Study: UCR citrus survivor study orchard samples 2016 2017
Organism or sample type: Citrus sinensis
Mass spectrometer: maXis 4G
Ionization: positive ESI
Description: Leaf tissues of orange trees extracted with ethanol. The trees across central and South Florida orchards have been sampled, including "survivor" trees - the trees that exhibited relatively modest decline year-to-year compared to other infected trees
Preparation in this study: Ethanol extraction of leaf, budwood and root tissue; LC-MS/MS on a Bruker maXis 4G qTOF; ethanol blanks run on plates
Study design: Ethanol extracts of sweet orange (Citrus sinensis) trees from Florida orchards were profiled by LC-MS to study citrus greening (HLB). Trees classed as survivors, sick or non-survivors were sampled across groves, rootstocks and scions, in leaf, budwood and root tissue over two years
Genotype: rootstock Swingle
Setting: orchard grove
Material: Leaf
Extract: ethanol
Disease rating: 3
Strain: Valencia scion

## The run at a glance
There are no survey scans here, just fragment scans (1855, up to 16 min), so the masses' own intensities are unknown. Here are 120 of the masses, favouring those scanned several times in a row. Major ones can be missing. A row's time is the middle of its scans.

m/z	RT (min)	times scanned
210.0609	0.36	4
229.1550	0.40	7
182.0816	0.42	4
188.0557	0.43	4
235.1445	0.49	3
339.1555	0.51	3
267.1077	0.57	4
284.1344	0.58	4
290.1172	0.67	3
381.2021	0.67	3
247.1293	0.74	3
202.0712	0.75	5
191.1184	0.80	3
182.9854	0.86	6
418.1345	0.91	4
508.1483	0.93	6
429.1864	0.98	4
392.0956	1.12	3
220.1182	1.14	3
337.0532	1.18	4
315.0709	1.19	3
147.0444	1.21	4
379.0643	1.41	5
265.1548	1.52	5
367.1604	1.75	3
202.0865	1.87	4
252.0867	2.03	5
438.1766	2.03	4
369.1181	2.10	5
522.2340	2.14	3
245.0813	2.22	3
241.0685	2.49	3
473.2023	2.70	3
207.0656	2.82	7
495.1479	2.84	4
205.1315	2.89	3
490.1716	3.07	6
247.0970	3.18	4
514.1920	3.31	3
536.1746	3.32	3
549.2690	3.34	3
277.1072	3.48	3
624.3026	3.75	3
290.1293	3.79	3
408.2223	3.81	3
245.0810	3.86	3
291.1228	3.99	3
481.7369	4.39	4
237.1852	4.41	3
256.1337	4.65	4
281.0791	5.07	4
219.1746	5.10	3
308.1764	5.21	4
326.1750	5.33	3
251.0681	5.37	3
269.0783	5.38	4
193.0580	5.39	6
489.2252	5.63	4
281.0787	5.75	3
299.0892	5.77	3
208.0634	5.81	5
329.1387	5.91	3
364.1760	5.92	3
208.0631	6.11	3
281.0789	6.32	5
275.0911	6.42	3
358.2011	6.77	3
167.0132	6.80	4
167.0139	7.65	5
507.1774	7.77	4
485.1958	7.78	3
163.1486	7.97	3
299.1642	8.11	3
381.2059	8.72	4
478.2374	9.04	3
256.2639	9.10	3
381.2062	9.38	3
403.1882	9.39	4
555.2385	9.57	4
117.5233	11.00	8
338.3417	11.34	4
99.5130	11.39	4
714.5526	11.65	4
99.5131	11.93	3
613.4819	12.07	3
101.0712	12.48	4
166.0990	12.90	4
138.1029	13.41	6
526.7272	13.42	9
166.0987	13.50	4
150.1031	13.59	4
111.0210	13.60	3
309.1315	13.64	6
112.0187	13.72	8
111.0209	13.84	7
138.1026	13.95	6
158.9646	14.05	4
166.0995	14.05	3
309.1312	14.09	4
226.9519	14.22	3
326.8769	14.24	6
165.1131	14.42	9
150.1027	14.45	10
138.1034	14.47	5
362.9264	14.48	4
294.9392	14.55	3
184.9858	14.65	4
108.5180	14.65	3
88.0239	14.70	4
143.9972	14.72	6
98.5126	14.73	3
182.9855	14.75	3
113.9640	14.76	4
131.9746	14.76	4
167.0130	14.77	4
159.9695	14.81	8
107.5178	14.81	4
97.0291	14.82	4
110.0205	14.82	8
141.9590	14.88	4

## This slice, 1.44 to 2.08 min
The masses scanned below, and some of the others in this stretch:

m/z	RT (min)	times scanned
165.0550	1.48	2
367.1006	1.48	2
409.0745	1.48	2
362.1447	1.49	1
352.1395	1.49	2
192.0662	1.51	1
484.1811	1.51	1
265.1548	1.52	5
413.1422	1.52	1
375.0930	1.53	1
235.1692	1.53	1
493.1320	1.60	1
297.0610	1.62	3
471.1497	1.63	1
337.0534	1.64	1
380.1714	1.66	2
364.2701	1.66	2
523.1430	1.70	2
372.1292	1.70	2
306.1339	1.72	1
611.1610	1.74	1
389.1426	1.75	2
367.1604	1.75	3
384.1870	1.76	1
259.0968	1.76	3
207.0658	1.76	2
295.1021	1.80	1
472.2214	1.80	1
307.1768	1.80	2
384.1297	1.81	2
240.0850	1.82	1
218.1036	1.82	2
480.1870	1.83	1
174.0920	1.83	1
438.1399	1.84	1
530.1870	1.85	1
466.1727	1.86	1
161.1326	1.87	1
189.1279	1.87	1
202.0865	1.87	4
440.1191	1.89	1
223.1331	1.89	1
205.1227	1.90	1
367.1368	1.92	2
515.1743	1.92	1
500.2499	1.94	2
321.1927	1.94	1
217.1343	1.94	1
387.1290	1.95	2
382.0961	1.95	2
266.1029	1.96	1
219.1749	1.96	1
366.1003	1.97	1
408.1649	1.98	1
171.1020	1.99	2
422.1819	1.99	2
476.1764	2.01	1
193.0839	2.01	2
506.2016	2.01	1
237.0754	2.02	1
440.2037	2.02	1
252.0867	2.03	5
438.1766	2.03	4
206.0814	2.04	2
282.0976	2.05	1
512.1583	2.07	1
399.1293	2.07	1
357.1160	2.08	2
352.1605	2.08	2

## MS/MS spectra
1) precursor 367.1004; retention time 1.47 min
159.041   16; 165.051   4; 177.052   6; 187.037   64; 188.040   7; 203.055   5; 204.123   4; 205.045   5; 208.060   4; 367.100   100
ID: Ion C15H20NaO9+, likely [M+Na]+ of C15H20O9; structure open.
Annotated peaks:
m/z 177.052 C8H10NaO3+
m/z 187.037 C9H8NaO3+
m/z 203.055 C8H11O6+
m/z 367.100 C15H20NaO9+ precursor

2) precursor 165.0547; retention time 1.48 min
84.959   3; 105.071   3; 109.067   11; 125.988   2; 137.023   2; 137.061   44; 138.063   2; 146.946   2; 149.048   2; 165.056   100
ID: Ion formula C9H9O3+; adduct and structure open. This scan alone may not settle the call.

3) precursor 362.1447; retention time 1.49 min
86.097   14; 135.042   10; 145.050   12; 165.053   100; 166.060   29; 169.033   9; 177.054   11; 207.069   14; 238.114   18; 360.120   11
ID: Elutes with scan 1, and together they fit one molecule, C15H20O9, as [M+Na]+ there and [M+NH4]+ here. So this ion is probably C15H24NO9+.

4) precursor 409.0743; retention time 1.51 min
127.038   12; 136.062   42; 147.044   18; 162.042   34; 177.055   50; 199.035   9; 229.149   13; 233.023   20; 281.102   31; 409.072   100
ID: By mass alone: 136.062 C5H6N5+. Commonly read as 136.062 (protonated adenine), though other structures fit. Formula: undetermined. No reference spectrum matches.

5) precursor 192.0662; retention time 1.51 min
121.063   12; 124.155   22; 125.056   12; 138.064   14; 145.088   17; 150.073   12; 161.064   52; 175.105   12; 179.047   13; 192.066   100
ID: Ion formula C10H10NO3+; adduct and structure open. This scan alone may not settle the call. Much of the strong signal is not assigned to this ion.

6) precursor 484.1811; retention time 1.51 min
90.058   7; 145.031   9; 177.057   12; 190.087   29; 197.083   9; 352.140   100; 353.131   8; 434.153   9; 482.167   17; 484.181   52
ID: Precursor loses C5H8O4 to 352.140. Formula: undetermined. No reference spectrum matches.

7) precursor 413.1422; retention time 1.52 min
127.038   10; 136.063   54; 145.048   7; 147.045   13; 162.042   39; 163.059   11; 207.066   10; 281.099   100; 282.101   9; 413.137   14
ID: [M+H]+ of C15H20N6O8, probably N6-Threonylcarbamoyladenosine, CC(O)C(NC(=O)Nc1ncnc2c1ncn2C1OC(CO)C(O)C1O)C(=O)O.
Structure candidates for C15H20N6O8 [M+H]+, most likely first:
N6-Threonylcarbamoyladenosine, CC(O)C(NC(=O)Nc1ncnc2c1ncn2C1OC(CO)C(O)C1O)C(=O)O, p=75%
CC(O)C(NC(=O)Nc1ncnc2nc[nH]c12)C(=O)OC1OC(CO)C(O)C1O, p=3%
CC(O)C(NC(=O)Nc1ncnc2c1ncn2C1(CO)OCC(O)C1O)C(=O)O, p=3%
none of these, p=19%
Annotated peaks:
m/z 147.045 C9H7O2+
m/z 162.042 C6H4N5O+

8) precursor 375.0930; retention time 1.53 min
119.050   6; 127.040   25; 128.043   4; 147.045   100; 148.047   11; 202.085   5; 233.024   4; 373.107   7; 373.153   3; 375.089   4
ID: Ion formula probably C15H19O11+. This scan alone may not settle the call.
Annotated peaks:
m/z 119.050 C8H7O+
m/z 127.040 C6H7O3+
m/z 147.045 C9H7O2+
m/z 375.089 C15H19O11+ precursor

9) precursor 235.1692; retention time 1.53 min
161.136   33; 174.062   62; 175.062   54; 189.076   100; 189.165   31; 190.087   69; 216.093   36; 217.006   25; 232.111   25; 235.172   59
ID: Precursor loses CH2O2 to 189.165. Formula: undetermined. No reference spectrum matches.

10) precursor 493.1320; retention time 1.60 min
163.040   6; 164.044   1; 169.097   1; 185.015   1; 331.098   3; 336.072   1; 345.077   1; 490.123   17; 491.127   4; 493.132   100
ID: Ion formula C21H26NaO12+; adduct and structure open.

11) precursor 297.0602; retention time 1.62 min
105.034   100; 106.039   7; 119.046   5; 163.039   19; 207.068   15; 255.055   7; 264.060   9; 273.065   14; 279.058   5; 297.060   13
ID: Ion formula probably C13H13O8+.
Annotated peaks:
m/z 105.034 C7H5O+
m/z 163.039 C9H7O3+
m/z 297.060 C13H13O8+ precursor

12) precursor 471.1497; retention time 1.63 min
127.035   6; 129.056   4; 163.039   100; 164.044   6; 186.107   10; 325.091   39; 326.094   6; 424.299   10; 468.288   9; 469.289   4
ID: Ion C21H27O12+, likely [M+H]+ of C21H26O12; structure open. This scan alone may not settle the call.
Annotated peaks:
m/z 129.056 C6H9O3+
m/z 163.039 C9H7O3+
m/z 325.091 C15H17O8+

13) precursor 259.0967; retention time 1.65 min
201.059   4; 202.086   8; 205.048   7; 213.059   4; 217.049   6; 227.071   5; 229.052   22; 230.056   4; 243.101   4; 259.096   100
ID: Ion formula probably C15H15O4+.

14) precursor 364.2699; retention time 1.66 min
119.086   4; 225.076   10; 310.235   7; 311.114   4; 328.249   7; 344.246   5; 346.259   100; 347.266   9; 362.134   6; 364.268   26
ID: Ion formula probably C18H38NO6+.
Structure candidates for C18H37NO6 [M+H]+, most likely first:
N-dodecyl-2,3,4,5,6-pentahydroxyhexanamide, CCCCCCCCCCCCNC(=O)C(O)C(O)C(O)C(O)CO, p=16%
OCCCC(O)CCCCCCCCC(O)C1NC(CO)C(O)C1O, p=4%
none of these, p=80%
Annotated peaks:
m/z 119.086 C9H11+
m/z 328.249 C18H34NO4+ loss of 2 H2O
m/z 346.259 C18H36NO5+ loss of H2O
m/z 364.268 C18H38NO6+ precursor

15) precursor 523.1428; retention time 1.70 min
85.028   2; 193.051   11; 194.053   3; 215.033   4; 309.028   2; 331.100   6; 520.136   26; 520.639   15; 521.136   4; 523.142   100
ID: Ion formula C22H28NaO13+; adduct and structure open.

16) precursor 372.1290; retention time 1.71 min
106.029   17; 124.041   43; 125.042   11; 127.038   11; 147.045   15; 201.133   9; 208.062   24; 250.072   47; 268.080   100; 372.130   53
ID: Ion C16H22NO9+, likely [M+H]+ of C16H21NO9; structure open. This scan alone may not settle the call.
Annotated peaks:
m/z 106.029 C6H4NO+
m/z 127.038 C6H7O3+
m/z 147.045 C9H7O2+
m/z 250.072 C12H12NO5+
m/z 372.130 C16H22NO9+ precursor

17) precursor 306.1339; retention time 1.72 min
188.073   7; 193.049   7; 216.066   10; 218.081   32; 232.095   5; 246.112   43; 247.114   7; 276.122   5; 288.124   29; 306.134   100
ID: Ion C16H20NO5+, likely [M+H]+ of C16H19NO5; structure open.
Structure candidates for C16H19NO5 [M+H]+, most likely first:
zanthodioline, COc1cccc2c3c(c(=O)n(C)c12)C(O)C(O)C(C)(C)O3, p=6%
COc1cccc2c(=O)c3c(n(C)c12)OC(C(C)(O)CO)C3 (in silico), p=5%
COc1c(CC(=O)C(C)(C)O)c(=O)n(C)c2c(O)cccc12 (in silico), p=3%
none of these, p=86%
Annotated peaks:
m/z 193.049 C10H9O4+
m/z 216.066 C12H10NO3+ loss of C4H10O2
m/z 218.081 C12H12NO3+ loss of C4H8O2
m/z 246.112 C14H16NO3+ loss of C2H4O2
m/z 276.122 C15H18NO4+ loss of CH2O
m/z 288.124 C16H18NO4+ loss of H2O
m/z 306.134 C16H20NO5+ precursor

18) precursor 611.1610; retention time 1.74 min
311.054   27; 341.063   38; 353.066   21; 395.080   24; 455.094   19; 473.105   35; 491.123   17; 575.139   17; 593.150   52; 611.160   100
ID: Ion formula C27H31O16+; adduct and structure open.

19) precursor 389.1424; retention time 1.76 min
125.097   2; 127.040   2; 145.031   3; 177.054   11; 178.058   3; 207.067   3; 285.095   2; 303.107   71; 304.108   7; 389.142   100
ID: Ion formula probably C15H26NaO10+. Another ion of the same compound would help confirm this.

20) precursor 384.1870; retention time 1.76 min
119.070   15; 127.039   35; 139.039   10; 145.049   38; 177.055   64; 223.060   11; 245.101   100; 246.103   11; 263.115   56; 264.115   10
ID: Ion formula C15H30NO10+; adduct and structure open.
Annotated peaks:
m/z 119.070 C5H11O3+
m/z 127.039 C6H7O3+
m/z 139.039 C7H7O3+
m/z 145.049 C6H9O4+
m/z 177.055 C10H9O3+
m/z 263.115 C14H17NO4+•

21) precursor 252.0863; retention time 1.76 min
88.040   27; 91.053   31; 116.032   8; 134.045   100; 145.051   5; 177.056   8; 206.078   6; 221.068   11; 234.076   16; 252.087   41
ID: [M+H]+ of C12H13NO5; probably Phenylacetylaspartic acid, O=C(O)CC(NC(=O)Cc1ccccc1)C(=O)O or a near isomer. This scan alone may not settle the call.
Structure candidates for C12H13NO5 [M+H]+, most likely first:
Phenylacetylaspartic acid, O=C(O)CC(NC(=O)Cc1ccccc1)C(=O)O, p=42%
none of these, p=58%
Annotated peaks:
m/z 88.040 C3H6NO2+
m/z 91.053 C7H7+
m/z 134.045 C4H8NO4+
m/z 221.068 C11H11NO4+•
m/z 234.076 C12H12NO4+ loss of H2O
m/z 252.087 C12H14NO5+ precursor

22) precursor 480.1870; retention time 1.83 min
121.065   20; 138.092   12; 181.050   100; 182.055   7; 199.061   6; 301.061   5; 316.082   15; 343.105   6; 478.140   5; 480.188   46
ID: Ion C23H30NO10+, likely [M+H]+ of C23H29NO10; structure open.
Structure candidates for C23H29NO10 [M+H]+, most likely first:
COc1cc(C(=O)OCC2OC(Oc3ccc(CCN)cc3)C(O)C(O)C2O)cc(OC)c1O (in silico), p=22%
none of these, p=78%
Annotated peaks:
m/z 121.065 C8H9O+
m/z 138.092 C8H12NO+
m/z 181.050 C9H9O4+
m/z 199.061 C9H11O5+
m/z 316.082 C16H14NO6+
m/z 480.188 C23H30NO10+ precursor

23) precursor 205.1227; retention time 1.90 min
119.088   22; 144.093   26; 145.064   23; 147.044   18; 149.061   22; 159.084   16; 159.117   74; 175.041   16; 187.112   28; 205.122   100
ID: Ion formula C13H17O2+; adduct and structure open.
Structure candidates for C13H16O2 [M+H]+, most likely first:
2,7,8a-trimethyl-5,8-dihydro-4aH-naphthalene-1,4-dione, CC1=CCC2C(=O)C=C(C)C(=O)C2(C)C1, p=9%
2,6,8a-trimethyl-5,8-dihydro-4aH-naphthalene-1,4-dione, CC1=CCC2(C)C(=O)C(C)=CC(=O)C2C1, p=9%
2-(hydroxymethyl)-2,5,6-trimethyl-3H-inden-1-one, Cc1cc2c(cc1C)C(=O)C(C)(CO)C2, p=3%
none of these, p=79%
Annotated peaks:
m/z 144.093 C11H12+•
m/z 145.064 C10H9O+ loss of C3H8O
m/z 147.044 C9H7O2+ loss of C4H10
m/z 149.061 C9H9O2+ loss of C4H8
m/z 159.117 C12H15+ loss of CH2O2
m/z 187.112 C13H15O+ loss of H2O
m/z 205.122 C13H17O2+ precursor

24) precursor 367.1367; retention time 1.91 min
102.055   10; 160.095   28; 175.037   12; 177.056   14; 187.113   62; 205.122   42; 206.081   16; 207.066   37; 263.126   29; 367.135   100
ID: Ion formula probably C16H24NaO8+.
Annotated peaks:
m/z 175.037 C8H8NaO3+
m/z 177.056 C10H9O3+
m/z 187.113 C13H15O+
m/z 205.122 C13H17O2+
m/z 207.066 C11H11O4+
m/z 263.126 C13H20NaO4+
m/z 367.135 C16H24NaO8+ precursor

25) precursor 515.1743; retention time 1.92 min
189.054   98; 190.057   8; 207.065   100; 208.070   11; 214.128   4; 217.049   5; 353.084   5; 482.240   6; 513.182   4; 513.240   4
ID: Ion formula probably C23H31O13+. This scan alone may not settle the call.
Annotated peaks:
m/z 189.054 C11H9O3+
m/z 207.065 C11H11O4+

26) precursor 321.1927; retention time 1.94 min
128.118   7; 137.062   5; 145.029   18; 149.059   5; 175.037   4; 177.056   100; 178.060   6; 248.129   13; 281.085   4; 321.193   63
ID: Ion C16H25N4O3+, likely [M+H]+ of C16H24N4O3; structure open.
Structure candidates for C16H24N4O3 [M+H]+, most likely first:
COc1cc(C=CC(=O)NCCCCCNC(=N)N)ccc1O (in silico), p=15%
CNCCCCN=C(N)NC(=O)C=Cc1ccc(O)c(OC)c1, p=4%
COc1cc(C=CC(=O)NCCCCN(C)C(=N)N)ccc1O (in silico), p=3%
none of these, p=78%
Annotated peaks:
m/z 128.118 C6H14N3+
m/z 145.029 C9H5O2+
m/z 177.056 C10H9O3+
m/z 248.129 C14H18NO3+ loss of C2H7N3
m/z 321.193 C16H25N4O3+ precursor

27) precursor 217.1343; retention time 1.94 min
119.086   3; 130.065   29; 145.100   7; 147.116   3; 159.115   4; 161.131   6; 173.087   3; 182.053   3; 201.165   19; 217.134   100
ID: Ion C13H17N2O+, likely [M+H]+ of C13H16N2O; structure open.

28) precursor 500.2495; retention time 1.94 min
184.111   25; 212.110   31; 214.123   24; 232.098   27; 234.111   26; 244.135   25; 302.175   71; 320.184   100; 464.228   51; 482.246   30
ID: Ion formula probably C24H38NO10+.
Annotated peaks:
m/z 214.123 C14H16NO+
m/z 232.098 C13H14NO3+
m/z 302.175 C18H24NO3+
m/z 464.228 C24H34NO8+ loss of 2 H2O

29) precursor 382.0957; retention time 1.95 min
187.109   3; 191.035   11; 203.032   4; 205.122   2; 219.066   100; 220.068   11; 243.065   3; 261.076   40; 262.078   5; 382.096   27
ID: Ion formula probably C17H20NO7S+.
Annotated peaks:
m/z 191.035 C10H7O4+
m/z 219.066 C12H11O4+
m/z 261.076 C14H13O5+
m/z 382.096 C17H20NO7S+ precursor

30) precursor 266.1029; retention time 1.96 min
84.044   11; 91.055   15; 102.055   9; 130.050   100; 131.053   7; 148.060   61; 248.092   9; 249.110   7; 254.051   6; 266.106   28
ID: Ion C13H16NO5+, likely [M+H]+ of C13H15NO5; structure open. This scan alone may not settle the call.
Structure candidates for C13H15NO5 [M+H]+, most likely first:
N-Phenylacetylglutamic acid, O=C(O)CCC(NC(=O)Cc1ccccc1)C(=O)O, p=19%
CC(C(=O)O)C(NC(=O)Cc1ccccc1)C(=O)O (in silico), p=4%
none of these, p=77%
Annotated peaks:
m/z 84.044 C4H6NO+
m/z 91.055 C7H7+
m/z 102.055 C4H8NO2+
m/z 130.050 C5H8NO3+
m/z 248.092 C13H14NO4+ loss of H2O

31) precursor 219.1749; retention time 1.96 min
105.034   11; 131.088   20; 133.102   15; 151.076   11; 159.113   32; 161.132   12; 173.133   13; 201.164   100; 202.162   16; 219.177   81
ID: Precursor loses H2O to 201.164, C2H6O to 173.133. By mass alone: 173.133 C13H17+, 161.132 C12H17+. Formula: undetermined. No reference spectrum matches.

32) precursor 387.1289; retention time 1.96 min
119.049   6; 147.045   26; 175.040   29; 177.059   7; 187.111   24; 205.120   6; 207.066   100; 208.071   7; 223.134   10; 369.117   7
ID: Ion C17H23O10+, likely [M+H]+ of C17H22O10; structure open.
Structure candidates for C17H22O10 [M+H]+, most likely first:
COc1cc(C=CC(=O)OCC2OC(O)C(O)C(O)C2O)cc(OC)c1O, p=11%
Sinapoylhexoside, COc1cc(C=CC(=O)OC2OC(CO)C(O)C(O)C2O)cc(OC)c1O, p=10%
none of these, p=79%
Annotated peaks:
m/z 119.049 C8H7O+
m/z 147.045 C9H7O2+
m/z 175.040 C10H7O3+
m/z 187.111 C13H15O+
m/z 207.066 C11H11O4+
m/z 223.134 C13H19O3+
m/z 369.117 C17H21O9+ loss of H2O

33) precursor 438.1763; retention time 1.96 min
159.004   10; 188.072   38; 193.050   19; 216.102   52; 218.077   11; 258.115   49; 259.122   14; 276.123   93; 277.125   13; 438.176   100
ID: Ion C21H28NO9+, likely [M+H]+ of C21H27NO9; structure open.
Annotated peaks:
m/z 188.072 C11H10NO2+
m/z 193.050 C10H9O4+
m/z 216.102 C13H14NO2+
m/z 259.122 C15H17NO3+•
m/z 276.123 C15H18NO4+
m/z 438.176 C21H28NO9+ precursor

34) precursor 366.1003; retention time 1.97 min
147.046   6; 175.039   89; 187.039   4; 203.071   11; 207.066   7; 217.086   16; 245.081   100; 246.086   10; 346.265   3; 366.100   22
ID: Ion formula probably C17H20NO6S+.
Annotated peaks:
m/z 175.039 C10H7O3+
m/z 187.039 C11H7O3+
m/z 203.071 C12H11O3+
m/z 207.066 C11H11O4+
m/z 217.086 C13H13O3+
m/z 245.081 C14H13O4+
m/z 366.100 C17H20NO6S+ precursor

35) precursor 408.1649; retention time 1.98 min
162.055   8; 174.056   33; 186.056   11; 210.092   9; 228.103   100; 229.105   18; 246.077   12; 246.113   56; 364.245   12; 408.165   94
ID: Ion C20H26NO8+, likely [M+H]+ of C20H25NO8; structure open.
Annotated peaks:
m/z 162.055 C9H8NO2+
m/z 174.056 C10H8NO2+
m/z 186.056 C11H8NO2+
m/z 210.092 C14H12NO+
m/z 228.103 C14H14NO2+
m/z 246.077 C13H12NO4+
m/z 246.113 C14H16NO3+
m/z 408.165 C20H26NO8+ precursor

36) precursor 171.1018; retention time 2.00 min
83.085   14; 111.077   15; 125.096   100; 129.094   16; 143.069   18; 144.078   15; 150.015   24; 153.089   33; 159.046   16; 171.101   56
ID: Ion C9H15O3+, likely [M+H]+ of C9H14O3; structure open.

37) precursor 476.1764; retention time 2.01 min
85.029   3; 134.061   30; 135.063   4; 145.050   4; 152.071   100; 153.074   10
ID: Ion formula C20H30NO12+; adduct and structure open.
Annotated peaks:
m/z 134.061 C8H8NO+
m/z 145.050 C6H9O4+
m/z 152.071 C8H10NO2+

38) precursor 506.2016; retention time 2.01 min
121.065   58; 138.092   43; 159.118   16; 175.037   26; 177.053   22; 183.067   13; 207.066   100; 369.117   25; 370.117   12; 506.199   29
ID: Ion formula probably C25H32NO10+.
Annotated peaks:
m/z 121.065 C8H9O+
m/z 138.092 C8H12NO+
m/z 207.066 C11H11O4+
m/z 506.199 C25H32NO10+ precursor

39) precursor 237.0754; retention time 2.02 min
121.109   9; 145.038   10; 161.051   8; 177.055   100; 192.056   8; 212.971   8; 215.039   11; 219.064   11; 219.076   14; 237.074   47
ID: Ion formula probably C12H13O5+.
Annotated peaks:
m/z 177.055 C10H9O3+ loss of C2H4O2
m/z 219.064 C12H11O4+ loss of H2O
m/z 237.074 C12H13O5+ precursor

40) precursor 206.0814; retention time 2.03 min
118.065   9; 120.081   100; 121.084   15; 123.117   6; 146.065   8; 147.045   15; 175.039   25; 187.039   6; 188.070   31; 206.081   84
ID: Tentatively 3-(2,3-dihydroindol-1-yl)-3-oxopropanoic acid, O=C(O)CC(=O)N1CCc2ccccc21 (C11H11NO3, [M+H]+). This scan alone may not settle the call.
Structure candidates for C11H11NO3 [M+H]+, most likely first:
3-(2,3-dihydroindol-1-yl)-3-oxopropanoic acid, O=C(O)CC(=O)N1CCc2ccccc21, p=56%
none of these, p=44%
Annotated peaks:
m/z 118.065 C8H8N+ loss of C3H4O3
m/z 120.081 C8H10N+ loss of C3H2O3
m/z 175.039 C10H7O3+ loss of CH5N
m/z 188.070 C11H10NO2+ loss of H2O
m/z 206.081 C11H12NO3+ precursor

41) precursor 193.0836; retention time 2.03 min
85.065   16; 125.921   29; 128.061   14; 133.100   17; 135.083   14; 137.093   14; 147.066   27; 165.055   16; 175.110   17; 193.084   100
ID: Elutes with scan 36, and the two masses fit one molecule, C9H14O3, as [M+H]+ there and [M+Na]+ here. The ion is then C9H14NaO3+.

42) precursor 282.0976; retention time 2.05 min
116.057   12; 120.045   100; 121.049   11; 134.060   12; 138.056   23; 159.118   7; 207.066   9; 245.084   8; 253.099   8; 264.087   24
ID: Ion formula probably C13H16NO6+.
Annotated peaks:
m/z 120.045 C7H6NO+
m/z 134.060 C8H8NO+
m/z 138.056 C7H8NO2+
m/z 207.066 C11H11O4+ loss of C2H5NO2
m/z 264.087 C13H14NO5+ loss of H2O

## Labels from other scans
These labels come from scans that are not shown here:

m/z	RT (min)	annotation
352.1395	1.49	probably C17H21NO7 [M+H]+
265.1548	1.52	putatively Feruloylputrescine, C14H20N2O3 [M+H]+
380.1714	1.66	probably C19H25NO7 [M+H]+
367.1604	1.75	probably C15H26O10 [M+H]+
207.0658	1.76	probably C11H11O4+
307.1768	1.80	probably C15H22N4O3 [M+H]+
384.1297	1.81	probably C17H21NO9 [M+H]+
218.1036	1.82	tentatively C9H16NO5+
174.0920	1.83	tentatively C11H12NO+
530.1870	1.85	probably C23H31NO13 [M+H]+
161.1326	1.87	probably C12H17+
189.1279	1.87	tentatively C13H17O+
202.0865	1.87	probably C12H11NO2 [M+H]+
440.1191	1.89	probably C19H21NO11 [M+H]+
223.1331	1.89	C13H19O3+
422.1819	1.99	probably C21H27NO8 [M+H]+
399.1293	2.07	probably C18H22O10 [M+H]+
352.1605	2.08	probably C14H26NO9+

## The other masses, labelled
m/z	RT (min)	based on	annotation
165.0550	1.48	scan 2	probably C9H9O3+
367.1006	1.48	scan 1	probably C15H20O9 [M+Na]+
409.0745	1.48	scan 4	not assigned
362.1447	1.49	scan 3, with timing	probably [M+NH4]+ of the molecule that gives 367.1006 (C15H20O9)
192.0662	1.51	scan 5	probably C10H10NO3+ (the spectrum may be mixed)
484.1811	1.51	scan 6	not assigned
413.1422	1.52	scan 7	likely N6-Threonylcarbamoyladenosine, C15H20N6O8 [M+H]+
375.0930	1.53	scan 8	tentatively C15H19O11+
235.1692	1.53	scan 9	not assigned
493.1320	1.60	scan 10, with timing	probably [M+Na]+ of the molecule that gives 471.1497 (C21H26O12)
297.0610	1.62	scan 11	tentatively C13H13O8+
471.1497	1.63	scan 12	probably C21H26O12 [M+H]+
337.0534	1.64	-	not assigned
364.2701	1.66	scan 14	tentatively C18H38NO6+
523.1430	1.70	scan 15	probably C22H28NaO13+
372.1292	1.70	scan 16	probably C16H21NO9 [M+H]+
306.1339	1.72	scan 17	probably C16H19NO5 [M+H]+
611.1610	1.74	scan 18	probably C27H31O16+
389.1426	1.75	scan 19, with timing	probably [M+Na]+ of the molecule that gives 367.1604 (C15H26O10)
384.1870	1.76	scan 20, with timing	probably [M+NH4]+ of the molecule that gives 367.1604 (C15H26O10)
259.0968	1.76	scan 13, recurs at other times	tentatively C15H15O4+ (perhaps background, or a peak's tail)
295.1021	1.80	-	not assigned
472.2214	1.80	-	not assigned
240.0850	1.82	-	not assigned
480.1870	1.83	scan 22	probably C23H29NO10 [M+H]+
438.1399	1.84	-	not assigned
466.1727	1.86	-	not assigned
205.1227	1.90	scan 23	C13H17O2+
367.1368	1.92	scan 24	tentatively C16H24NaO8+
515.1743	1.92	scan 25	tentatively C23H31O13+
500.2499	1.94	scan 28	tentatively C24H38NO10+
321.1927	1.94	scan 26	probably C16H24N4O3 [M+H]+
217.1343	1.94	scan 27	probably C13H16N2O [M+H]+
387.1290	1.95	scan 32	probably C17H22O10 [M+H]+
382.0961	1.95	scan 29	tentatively C17H20NO7S+
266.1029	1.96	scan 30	probably C13H15NO5 [M+H]+
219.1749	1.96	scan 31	not assigned
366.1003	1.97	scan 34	tentatively C17H20NO6S+
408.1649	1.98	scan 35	probably C20H25NO8 [M+H]+
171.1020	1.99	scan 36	probably C9H14O3 [M+H]+
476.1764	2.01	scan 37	C20H30NO12+
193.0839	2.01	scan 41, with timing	probably [M+Na]+ of the molecule that gives 171.1020 (C9H14O3)
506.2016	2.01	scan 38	tentatively C25H32NO10+
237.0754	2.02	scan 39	tentatively C12H13O5+
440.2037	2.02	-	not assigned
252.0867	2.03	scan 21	likely Phenylacetylaspartic acid or an isomer, C12H13NO5 [M+H]+
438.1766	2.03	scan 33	probably C21H27NO9 [M+H]+
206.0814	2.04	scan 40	tentatively 3-(2,3-dihydroindol-1-yl)-3-oxopropanoic acid, C11H11NO3 [M+H]+
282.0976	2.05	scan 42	tentatively C13H16NO6+
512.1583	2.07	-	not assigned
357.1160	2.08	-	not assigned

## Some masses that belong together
- At 1.48 min, 2 masses probably come from one molecule, C15H20O9: 367.1006 [M+Na]+ and 362.1447 [M+NH4]+.
- At 1.63 min, 2 masses probably come from one molecule, C21H26O12: 471.1497 [M+H]+ and 493.1320 [M+Na]+.
- At 1.75 min, 3 masses probably come from one molecule, C15H26O10: 367.1604 [M+H]+, 389.1426 [M+Na]+ and 384.1870 [M+NH4]+.
- At 1.99 min, 2 masses probably come from one molecule, C9H14O3: 171.1020 [M+H]+ and 193.0839 [M+Na]+.